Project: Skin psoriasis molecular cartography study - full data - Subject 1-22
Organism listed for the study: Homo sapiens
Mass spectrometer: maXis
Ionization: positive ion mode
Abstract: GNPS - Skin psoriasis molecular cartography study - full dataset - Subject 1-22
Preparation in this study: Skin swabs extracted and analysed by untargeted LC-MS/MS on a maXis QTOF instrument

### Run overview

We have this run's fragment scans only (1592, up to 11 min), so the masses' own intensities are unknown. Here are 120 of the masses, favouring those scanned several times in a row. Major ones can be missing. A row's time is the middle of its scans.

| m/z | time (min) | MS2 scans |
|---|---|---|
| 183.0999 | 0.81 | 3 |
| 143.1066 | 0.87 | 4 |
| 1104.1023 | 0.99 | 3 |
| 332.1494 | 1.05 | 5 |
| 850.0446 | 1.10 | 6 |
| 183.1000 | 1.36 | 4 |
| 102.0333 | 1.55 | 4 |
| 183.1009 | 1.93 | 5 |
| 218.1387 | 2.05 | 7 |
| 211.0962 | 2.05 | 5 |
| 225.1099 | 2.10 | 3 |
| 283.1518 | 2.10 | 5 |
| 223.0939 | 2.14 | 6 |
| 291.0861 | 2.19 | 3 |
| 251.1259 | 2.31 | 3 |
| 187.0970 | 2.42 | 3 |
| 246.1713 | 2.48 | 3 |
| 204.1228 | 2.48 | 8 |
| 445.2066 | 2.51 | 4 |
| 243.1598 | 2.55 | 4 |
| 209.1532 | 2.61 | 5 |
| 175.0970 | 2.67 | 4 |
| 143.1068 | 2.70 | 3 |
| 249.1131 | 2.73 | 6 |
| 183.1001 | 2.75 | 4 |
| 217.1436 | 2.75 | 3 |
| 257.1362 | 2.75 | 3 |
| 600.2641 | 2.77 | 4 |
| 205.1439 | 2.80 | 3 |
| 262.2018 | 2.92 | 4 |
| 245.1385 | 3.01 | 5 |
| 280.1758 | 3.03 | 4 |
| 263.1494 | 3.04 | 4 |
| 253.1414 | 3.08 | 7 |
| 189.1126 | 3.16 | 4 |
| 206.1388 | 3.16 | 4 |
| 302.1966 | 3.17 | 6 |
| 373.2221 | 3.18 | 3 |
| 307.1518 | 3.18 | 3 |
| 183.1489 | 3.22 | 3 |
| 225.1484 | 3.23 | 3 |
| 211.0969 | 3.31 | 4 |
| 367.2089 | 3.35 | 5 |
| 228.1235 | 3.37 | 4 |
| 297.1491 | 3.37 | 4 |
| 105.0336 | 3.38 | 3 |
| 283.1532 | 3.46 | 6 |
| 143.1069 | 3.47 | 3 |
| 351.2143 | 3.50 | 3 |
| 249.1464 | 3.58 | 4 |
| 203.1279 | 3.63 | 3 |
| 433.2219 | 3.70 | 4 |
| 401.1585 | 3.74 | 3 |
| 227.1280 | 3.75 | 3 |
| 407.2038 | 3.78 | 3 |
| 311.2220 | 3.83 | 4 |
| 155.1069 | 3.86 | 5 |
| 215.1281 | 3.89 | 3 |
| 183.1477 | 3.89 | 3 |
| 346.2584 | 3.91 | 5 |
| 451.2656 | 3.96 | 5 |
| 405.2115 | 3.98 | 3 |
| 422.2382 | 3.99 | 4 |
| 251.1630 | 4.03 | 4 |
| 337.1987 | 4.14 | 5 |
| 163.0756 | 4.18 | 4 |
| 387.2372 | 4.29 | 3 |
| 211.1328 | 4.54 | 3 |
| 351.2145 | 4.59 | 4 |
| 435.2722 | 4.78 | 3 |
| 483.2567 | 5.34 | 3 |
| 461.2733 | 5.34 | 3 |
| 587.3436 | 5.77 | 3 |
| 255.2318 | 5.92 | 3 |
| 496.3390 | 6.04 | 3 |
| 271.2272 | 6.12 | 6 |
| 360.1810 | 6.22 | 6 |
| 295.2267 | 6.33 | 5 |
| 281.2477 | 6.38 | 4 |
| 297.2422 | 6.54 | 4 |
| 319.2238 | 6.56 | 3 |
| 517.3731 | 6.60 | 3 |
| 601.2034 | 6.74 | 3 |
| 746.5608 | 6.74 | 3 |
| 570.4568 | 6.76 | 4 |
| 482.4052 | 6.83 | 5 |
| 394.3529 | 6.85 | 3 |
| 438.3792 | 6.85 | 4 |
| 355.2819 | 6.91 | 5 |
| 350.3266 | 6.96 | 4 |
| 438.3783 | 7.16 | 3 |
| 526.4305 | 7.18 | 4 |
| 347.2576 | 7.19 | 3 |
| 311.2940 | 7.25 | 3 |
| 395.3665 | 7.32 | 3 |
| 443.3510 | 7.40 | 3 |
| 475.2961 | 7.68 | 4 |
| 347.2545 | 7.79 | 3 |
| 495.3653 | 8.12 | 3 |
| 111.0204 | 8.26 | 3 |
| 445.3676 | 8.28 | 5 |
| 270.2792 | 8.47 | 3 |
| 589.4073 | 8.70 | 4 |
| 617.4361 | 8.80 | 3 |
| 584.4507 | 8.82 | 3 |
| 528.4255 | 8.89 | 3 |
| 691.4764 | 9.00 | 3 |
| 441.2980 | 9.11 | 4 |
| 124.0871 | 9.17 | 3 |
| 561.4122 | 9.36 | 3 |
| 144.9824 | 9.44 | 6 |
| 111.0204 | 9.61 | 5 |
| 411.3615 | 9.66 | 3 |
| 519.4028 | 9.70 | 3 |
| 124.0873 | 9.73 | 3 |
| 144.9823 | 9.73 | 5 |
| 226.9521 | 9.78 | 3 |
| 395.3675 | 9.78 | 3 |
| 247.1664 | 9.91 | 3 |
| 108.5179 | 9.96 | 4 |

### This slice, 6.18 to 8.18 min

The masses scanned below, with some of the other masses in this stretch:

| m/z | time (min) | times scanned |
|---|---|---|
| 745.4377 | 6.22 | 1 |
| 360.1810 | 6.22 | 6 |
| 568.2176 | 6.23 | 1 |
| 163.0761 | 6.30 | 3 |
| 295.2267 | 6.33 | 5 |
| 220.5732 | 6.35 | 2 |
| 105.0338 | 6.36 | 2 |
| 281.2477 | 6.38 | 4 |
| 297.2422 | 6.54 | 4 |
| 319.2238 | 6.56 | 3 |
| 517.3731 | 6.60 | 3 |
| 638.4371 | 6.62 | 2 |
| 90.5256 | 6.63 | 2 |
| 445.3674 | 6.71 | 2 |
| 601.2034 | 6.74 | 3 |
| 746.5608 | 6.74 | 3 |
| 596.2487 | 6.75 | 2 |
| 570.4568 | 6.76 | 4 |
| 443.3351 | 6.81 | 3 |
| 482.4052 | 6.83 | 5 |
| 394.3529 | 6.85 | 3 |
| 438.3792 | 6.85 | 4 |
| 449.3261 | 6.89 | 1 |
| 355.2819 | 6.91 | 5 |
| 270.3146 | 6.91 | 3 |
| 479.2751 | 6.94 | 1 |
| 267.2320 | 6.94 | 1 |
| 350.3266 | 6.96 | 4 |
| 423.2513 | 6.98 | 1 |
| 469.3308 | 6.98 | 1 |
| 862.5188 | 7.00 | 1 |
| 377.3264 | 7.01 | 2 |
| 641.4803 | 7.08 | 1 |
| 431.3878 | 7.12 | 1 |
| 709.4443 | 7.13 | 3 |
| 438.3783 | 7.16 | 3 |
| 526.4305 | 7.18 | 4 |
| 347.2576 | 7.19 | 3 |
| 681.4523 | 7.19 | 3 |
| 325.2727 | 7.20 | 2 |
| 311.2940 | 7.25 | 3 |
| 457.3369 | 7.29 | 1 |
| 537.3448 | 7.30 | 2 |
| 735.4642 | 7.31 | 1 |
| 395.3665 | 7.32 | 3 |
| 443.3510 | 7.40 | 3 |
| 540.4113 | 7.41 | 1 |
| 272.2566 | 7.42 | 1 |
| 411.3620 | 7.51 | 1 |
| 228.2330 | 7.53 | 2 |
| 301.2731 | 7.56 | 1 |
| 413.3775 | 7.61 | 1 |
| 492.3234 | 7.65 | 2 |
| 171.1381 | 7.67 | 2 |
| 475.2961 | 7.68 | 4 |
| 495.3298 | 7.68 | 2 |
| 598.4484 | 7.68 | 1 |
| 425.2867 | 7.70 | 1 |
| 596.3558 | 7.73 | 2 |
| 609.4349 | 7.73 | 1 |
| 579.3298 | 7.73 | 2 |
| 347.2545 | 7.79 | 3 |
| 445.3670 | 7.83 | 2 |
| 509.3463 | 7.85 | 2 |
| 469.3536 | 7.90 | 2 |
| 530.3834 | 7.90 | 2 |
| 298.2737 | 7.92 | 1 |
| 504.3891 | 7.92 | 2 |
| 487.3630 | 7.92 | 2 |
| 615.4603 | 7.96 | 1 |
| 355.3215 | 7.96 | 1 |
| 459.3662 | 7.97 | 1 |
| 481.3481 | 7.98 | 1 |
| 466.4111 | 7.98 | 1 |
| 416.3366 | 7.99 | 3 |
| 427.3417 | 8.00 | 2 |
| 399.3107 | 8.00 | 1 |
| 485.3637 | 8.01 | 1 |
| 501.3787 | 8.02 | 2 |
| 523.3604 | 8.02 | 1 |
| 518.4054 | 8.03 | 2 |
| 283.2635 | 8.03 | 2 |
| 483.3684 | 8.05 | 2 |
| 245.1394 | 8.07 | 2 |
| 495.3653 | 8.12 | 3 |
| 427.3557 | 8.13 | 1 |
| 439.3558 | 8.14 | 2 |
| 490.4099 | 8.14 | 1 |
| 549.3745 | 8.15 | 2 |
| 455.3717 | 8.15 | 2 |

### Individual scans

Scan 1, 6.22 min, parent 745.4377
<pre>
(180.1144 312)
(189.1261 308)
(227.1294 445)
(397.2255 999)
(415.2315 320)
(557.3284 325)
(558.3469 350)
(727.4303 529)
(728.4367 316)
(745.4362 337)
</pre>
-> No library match. No confident formula. Losses from the precursor: H2O to 727.4303.

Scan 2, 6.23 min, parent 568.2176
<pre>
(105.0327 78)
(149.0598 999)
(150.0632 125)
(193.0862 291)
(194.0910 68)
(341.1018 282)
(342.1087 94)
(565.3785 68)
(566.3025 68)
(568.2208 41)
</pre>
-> C30H34NO10+; most likely C30H30O10 as [M+NH4]+. No structure assigned. Estimated probability 0.93. Likely class: Benzene and substituted derivatives.
Ranked candidates for C30H30O10 [M+NH4]+:
- O=C(OCCOCCOC(=O)c1ccccc1C(=O)OCCOCCOC(=O)c1ccccc1)c1ccccc1 (in silico) (0.15)
- O=C(OCCOCCOC(=O)c1ccc(C(=O)OCCOCCOC(=O)c2ccccc2)cc1)c1ccccc1 (in silico) (0.06)
- something else (0.79)
Fragment ions:
- 105.0327: C7H5O+
- 149.0598: C9H9O2+
- 193.0862: C11H13O3+
- 341.1018: C19H17O6+
- 568.2208: C30H34NO10+ precursor

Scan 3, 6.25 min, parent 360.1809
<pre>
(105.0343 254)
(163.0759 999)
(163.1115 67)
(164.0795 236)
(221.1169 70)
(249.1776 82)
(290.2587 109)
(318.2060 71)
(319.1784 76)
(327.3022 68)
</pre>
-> Composition C20H26NO5+; not identified further. Estimated probability 0.98.
Fragment ions:
- 105.0343: C7H5O+
- 163.0759: C10H11O2+
- 163.1115: C11H15O+
- 221.1169: C13H17O3+

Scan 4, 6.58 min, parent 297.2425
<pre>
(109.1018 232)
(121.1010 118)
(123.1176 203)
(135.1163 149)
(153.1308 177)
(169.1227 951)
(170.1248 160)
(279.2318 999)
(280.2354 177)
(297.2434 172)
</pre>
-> Composition C18H33O3+; not identified further. Estimated probability 1.00.
Fragment ions:
- 109.1018: C8H13+
- 121.1010: C9H13+
- 123.1176: C9H15+
- 135.1163: C10H15+
- 169.1227: C10H17O2+
- 279.2318: C18H31O2+
- 297.2434: C18H33O3+ precursor

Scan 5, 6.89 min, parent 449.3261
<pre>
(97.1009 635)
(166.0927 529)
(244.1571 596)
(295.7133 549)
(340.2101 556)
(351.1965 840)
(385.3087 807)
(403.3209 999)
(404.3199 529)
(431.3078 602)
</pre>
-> Tentative composition C27H45O5+. Much of the strong signal is not assigned to this ion.

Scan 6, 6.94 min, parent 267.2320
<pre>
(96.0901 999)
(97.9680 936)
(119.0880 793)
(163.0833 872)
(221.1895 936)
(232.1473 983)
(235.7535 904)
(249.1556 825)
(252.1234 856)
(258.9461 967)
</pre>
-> C17H31O2+; most likely C17H30O2 as [M+H]+. No structure assigned. Much of the strong signal is not assigned to this ion.

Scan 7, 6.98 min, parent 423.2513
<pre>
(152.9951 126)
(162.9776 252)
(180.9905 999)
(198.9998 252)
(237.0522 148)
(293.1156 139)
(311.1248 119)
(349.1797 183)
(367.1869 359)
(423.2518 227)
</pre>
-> Likely dibutyl 2-dibutoxyphosphorylbutanedioate, CCCCOC(=O)CC(C(=O)OCCCC)P(=O)(OCCCC)OCCCC (C20H39O7P, [M+H]+). Estimated probability 0.73.
Ranked candidates for C20H39O7P [M+H]+:
- dibutyl 2-dibutoxyphosphorylbutanedioate, CCCCOC(=O)CC(C(=O)OCCCC)P(=O)(OCCCC)OCCCC (0.73)
- something else (0.27)
Fragment ions:
- 152.9951: C3H6O5P+
- 180.9905: C4H6O6P+
- 198.9998: C4H8O7P+
- 237.0522: C8H14O6P+
- 293.1156: C12H22O6P+
- 311.1248: C12H24O7P+
- 349.1797: C16H30O6P+
- 367.1869: C16H32O7P+
- 423.2518: C20H40O7P+ precursor

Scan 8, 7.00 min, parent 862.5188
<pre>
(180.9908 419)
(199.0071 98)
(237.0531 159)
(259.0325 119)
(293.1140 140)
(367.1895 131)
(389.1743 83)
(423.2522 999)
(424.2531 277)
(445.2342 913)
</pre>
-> Elutes with scan 7, and the two masses fit one molecule, C20H39O7P, as [M+H]+ there and [2M+NH4]+ here. The ion is then C40H82NO14P2+.
Fragment ions:
- 180.9908: C4H6O6P+
- 293.1140: C12H22O6P+

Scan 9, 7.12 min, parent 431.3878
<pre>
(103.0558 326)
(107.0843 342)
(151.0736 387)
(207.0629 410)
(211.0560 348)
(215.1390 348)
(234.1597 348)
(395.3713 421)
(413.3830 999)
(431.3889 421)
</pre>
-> Tentative composition C29H51O2+. Much of the strong signal is not assigned to this ion.

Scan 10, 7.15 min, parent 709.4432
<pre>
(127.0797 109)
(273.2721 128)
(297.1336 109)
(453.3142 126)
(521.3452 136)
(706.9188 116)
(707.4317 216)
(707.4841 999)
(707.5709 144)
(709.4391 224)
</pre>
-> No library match. No confident formula.

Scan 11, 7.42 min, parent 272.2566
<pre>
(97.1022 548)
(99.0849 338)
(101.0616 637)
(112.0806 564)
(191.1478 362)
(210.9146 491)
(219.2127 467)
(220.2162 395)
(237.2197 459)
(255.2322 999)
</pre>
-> Tentative composition C16H34NO2+. Much of the strong signal is not assigned to this ion.

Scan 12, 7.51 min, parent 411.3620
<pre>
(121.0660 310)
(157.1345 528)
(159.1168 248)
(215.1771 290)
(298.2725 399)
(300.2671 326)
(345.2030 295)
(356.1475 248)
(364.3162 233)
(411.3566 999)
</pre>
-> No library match. No confident formula. By mass alone: 159.1168 C12H15+, 157.1345 C8H17N2O+.

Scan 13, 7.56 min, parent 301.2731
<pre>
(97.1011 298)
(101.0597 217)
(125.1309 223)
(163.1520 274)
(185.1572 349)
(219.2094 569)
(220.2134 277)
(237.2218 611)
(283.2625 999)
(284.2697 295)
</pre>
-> Composition C18H37O3+; not identified further.

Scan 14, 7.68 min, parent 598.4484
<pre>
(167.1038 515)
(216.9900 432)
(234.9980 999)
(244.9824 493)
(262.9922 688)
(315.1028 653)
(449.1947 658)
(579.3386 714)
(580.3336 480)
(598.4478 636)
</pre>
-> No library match. No confident formula.

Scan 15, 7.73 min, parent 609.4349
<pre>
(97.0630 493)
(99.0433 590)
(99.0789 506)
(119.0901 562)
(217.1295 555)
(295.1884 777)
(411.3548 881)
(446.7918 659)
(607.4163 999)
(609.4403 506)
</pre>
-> Tentative composition C35H61O8+. Much of the strong signal is not assigned to this ion.

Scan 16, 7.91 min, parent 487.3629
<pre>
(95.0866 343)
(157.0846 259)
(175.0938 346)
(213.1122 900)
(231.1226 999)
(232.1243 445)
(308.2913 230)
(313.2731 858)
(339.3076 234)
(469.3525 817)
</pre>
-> Tentative composition C27H51O7+.
Fragment ions:
- 95.0866: C7H11+
- 157.0846: C8H13O3+
- 213.1122: C11H17O4+
- 231.1226: C11H19O5+
- 313.2731: C19H37O3+
- 469.3525: C27H49O6+

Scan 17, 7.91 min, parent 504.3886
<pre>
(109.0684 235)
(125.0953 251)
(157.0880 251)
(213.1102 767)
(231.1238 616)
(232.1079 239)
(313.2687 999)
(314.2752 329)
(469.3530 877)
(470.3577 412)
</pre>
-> Tentative composition C27H54NO7+. Much of the strong signal is not assigned to this ion.

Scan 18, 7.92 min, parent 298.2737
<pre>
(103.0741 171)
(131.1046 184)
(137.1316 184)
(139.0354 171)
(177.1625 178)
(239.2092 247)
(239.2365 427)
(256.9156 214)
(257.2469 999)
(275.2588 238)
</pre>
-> Composition C18H36NO2+; not identified further.

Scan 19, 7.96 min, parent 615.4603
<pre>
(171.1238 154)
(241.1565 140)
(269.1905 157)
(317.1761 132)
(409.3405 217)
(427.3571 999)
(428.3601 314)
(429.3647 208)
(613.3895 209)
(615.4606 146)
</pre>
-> Tentative composition C38H63O6+. Estimated probability 0.57.
Fragment ions:
- 269.1905: C19H25O+
- 317.1761: C19H25O4+
- 427.3571: C29H47O2+
- 615.4606: C38H63O6+ precursor

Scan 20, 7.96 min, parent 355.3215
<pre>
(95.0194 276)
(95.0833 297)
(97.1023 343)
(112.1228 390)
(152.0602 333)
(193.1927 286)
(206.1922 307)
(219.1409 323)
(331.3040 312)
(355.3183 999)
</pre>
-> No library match. No confident formula. By mass alone: 97.1023 C7H13+.

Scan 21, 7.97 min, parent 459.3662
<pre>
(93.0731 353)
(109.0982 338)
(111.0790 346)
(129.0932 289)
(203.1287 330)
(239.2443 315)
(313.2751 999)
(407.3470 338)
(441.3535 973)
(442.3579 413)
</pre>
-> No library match. No confident formula. Losses from the precursor: H2O to 441.3535.

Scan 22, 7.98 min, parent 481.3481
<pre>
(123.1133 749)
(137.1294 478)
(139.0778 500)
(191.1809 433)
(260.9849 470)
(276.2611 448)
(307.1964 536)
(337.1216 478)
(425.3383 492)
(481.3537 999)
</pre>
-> Tentative composition C26H50NaO6+. This ion alone may not settle the call.

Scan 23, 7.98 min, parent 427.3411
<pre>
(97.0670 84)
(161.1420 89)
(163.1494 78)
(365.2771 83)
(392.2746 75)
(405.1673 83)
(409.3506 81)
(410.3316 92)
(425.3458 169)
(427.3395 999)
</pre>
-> Tentative composition C25H47O5+. This scan alone may not settle the call.

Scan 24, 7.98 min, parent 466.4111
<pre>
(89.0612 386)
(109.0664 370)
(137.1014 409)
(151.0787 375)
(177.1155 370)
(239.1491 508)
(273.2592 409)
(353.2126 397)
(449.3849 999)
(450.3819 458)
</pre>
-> Tentative composition C25H56NO6+. This scan alone may not settle the call. Much of the strong signal is not assigned to this ion.

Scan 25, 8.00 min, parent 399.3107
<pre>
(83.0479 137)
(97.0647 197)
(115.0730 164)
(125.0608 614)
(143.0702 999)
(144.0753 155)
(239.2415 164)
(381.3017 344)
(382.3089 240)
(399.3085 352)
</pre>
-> Tentative composition C23H43O5+. This scan alone may not settle the call. Estimated probability 0.80.
Fragment ions:
- 83.0479: C5H7O+
- 97.0647: C6H9O+
- 125.0608: C7H9O2+
- 143.0702: C7H11O3+
- 381.3017: C23H41O4+
- 399.3085: C23H43O5+ precursor

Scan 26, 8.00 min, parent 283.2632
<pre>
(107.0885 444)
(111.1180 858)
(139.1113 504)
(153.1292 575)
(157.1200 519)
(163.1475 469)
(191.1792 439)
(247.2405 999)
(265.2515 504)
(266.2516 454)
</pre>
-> Composition C18H35O2+; not identified further. Much of the strong signal is not assigned to this ion.

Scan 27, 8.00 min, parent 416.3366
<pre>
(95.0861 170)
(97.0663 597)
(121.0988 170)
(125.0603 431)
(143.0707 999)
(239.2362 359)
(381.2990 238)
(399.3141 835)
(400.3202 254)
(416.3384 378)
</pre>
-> Tentative composition C23H46NO5+. This scan alone may not settle the call.

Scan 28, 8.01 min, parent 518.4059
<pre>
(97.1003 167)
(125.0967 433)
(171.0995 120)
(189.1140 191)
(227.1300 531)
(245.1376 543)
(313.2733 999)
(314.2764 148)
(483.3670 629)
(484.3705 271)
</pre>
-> Composition C28H56NO7+; not identified further. Estimated probability 1.00. Likely class: Glycerolipids.
Fragment ions:
- 97.1003: C7H13+
- 125.0967: C8H13O+
- 189.1140: C12H15NO+•
- 227.1300: C15H17NO+•
- 245.1376: C12H21O5+
- 313.2733: C19H37O3+
- 483.3670: C28H51O6+

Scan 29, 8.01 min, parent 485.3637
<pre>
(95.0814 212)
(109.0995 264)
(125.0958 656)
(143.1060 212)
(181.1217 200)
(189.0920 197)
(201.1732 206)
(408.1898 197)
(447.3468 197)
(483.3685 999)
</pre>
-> Tentative composition C31H49O4+. Much of the strong signal is not assigned to this ion.

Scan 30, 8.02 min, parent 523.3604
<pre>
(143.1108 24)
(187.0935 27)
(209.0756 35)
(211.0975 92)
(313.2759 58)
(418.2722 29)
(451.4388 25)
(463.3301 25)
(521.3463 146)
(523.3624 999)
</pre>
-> Tentative composition C28H52NaO7+. This scan alone may not settle the call.

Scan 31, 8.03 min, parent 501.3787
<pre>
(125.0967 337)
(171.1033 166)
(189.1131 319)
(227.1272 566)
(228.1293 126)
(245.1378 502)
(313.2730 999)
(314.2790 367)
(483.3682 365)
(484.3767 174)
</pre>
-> Tentative composition C28H53O7+.
Fragment ions:
- 125.0967: C8H13O+
- 189.1131: C9H17O4+
- 227.1272: C12H19O4+
- 245.1378: C12H21O5+
- 313.2730: C19H37O3+
- 483.3682: C28H51O6+

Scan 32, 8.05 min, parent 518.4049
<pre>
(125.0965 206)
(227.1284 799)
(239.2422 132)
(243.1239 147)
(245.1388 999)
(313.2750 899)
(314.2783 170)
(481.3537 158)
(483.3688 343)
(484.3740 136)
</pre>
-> Tentative composition C28H56NO7+.
Fragment ions:
- 125.0965: C8H13O+
- 227.1284: C12H19O4+
- 243.1239: C12H19O5+
- 245.1388: C12H21O5+
- 313.2750: C19H37O3+
- 483.3688: C28H51O6+

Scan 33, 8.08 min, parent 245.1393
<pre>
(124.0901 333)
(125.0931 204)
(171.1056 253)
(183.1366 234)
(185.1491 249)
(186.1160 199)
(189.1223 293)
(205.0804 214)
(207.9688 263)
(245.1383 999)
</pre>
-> Tentative composition C12H21O5+. This scan alone may not settle the call. Much of the strong signal is not assigned to this ion.

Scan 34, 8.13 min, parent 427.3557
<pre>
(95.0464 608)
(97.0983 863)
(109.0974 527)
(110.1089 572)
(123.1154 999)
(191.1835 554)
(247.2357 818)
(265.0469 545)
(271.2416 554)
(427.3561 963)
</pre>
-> Tentative composition C29H47O2+. This ion alone may not settle the call. Much of the strong signal is not assigned to this ion.

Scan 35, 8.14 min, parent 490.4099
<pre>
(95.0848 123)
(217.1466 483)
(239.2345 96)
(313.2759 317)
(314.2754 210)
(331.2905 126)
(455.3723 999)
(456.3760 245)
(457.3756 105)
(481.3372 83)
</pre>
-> Composition C27H56NO6+; not identified further. Estimated probability 0.99. Likely class: Glycerolipids.
Fragment ions:
- 95.0848: C7H11+
- 217.1466: C14H19NO+•
- 313.2759: C19H37O3+
- 455.3723: C27H51O5+

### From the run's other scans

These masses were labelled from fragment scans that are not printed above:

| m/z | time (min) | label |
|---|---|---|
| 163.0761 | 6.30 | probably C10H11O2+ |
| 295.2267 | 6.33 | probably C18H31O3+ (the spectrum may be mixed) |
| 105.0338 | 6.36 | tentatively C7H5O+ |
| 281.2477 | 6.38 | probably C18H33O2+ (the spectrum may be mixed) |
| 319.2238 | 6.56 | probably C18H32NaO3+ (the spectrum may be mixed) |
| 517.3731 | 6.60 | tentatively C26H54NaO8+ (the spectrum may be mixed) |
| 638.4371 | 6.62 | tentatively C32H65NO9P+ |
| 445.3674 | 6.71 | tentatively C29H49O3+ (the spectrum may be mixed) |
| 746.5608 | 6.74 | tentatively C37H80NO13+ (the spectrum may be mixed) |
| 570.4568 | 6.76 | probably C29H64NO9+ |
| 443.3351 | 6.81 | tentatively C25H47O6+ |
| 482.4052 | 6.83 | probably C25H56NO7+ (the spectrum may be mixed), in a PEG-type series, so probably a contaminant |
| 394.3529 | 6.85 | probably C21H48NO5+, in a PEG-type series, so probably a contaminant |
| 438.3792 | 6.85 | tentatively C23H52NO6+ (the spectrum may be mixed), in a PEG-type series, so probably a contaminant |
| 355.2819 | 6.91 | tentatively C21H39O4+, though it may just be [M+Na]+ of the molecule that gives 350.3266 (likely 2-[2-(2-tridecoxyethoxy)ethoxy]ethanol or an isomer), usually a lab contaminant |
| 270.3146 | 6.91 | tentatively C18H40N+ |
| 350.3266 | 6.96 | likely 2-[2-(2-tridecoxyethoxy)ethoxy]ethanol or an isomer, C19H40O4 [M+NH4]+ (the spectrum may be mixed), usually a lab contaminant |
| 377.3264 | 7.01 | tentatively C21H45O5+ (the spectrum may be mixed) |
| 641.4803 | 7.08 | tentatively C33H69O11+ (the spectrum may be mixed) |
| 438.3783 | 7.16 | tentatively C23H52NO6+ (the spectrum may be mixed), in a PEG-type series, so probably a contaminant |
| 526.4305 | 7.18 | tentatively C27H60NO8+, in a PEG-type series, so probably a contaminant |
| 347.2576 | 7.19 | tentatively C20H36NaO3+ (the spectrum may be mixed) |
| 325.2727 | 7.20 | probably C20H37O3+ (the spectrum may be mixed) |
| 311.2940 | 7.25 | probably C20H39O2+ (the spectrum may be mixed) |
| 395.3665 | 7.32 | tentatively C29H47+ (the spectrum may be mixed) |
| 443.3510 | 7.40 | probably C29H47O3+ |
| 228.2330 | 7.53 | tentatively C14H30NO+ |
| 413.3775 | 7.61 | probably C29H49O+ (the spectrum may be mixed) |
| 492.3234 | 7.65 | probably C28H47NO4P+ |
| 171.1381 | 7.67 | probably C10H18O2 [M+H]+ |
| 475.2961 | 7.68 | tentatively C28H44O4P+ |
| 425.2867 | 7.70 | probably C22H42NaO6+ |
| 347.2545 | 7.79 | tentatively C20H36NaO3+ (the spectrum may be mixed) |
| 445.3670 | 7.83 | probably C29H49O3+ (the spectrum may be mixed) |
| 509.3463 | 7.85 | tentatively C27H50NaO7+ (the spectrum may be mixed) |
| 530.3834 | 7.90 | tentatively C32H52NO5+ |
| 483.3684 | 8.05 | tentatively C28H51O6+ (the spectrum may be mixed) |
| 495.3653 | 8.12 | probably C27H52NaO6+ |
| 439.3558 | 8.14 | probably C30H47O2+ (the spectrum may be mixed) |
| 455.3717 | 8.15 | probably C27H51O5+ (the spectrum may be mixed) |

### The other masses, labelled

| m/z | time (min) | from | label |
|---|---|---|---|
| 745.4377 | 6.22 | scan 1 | no label |
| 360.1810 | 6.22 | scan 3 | C20H26NO5+ |
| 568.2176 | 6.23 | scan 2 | probably C30H30O10 [M+NH4]+ |
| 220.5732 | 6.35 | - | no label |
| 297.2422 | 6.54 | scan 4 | C18H33O3+ |
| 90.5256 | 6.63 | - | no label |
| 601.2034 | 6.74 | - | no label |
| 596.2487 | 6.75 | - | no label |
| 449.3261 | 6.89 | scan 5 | tentatively C27H45O5+ (the spectrum may be mixed) |
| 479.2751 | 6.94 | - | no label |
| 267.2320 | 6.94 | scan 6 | probably C17H30O2 [M+H]+ (the spectrum may be mixed) |
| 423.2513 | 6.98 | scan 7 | likely dibutyl 2-dibutoxyphosphorylbutanedioate, C20H39O7P [M+H]+, usually a lab contaminant |
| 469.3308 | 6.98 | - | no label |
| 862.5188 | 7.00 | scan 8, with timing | probably [2M+NH4]+ of the molecule that gives 423.2513 (likely dibutyl 2-dibutoxyphosphorylbutanedioate), usually a lab contaminant |
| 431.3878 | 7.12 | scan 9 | tentatively C29H51O2+ (the spectrum may be mixed) |
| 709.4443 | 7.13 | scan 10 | no label |
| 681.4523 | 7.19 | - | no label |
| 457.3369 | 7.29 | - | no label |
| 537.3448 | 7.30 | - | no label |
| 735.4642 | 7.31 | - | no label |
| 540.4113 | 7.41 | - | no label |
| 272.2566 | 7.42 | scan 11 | tentatively C16H34NO2+ (the spectrum may be mixed) |
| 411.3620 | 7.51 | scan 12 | no label |
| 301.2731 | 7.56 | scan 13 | probably C18H37O3+ |
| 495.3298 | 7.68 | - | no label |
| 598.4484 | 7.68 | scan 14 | no label |
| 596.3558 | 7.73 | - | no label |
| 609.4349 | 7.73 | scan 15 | tentatively C35H61O8+ (the spectrum may be mixed) |
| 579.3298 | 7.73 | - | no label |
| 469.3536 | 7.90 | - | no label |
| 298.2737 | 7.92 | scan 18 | probably C18H36NO2+ |
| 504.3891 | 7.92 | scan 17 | tentatively C27H54NO7+ (the spectrum may be mixed) |
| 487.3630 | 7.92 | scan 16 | tentatively C27H51O7+ |
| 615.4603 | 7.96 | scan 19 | tentatively C38H63O6+ |
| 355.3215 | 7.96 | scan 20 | no label |
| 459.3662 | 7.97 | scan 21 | no label |
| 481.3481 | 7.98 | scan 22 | tentatively C26H50NaO6+ |
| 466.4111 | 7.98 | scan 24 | tentatively C25H56NO6+ (the spectrum may be mixed) |
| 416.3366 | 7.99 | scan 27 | tentatively C23H46NO5+ |
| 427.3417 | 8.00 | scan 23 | tentatively C25H47O5+ |
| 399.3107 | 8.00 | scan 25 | tentatively C23H43O5+ |
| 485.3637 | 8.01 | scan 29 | tentatively C31H49O4+ (the spectrum may be mixed) |
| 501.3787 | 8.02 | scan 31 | tentatively C28H53O7+ |
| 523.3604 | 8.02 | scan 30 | tentatively C28H52NaO7+ |
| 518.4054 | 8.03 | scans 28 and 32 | C28H56NO7+ |
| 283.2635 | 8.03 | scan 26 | probably C18H35O2+ (the spectrum may be mixed) |
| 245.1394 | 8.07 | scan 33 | tentatively C12H21O5+ (the spectrum may be mixed) |
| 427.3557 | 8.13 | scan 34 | tentatively C29H47O2+ (the spectrum may be mixed) |
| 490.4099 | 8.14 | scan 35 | C27H56NO6+ |
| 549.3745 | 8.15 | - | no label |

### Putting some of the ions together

- At 6.98 min, 2 masses probably come from one molecule, likely dibutyl 2-dibutoxyphosphorylbutanedioate (C20H39O7P), usually a lab contaminant: 423.2513 [M+H]+ and 862.5188 [2M+NH4]+.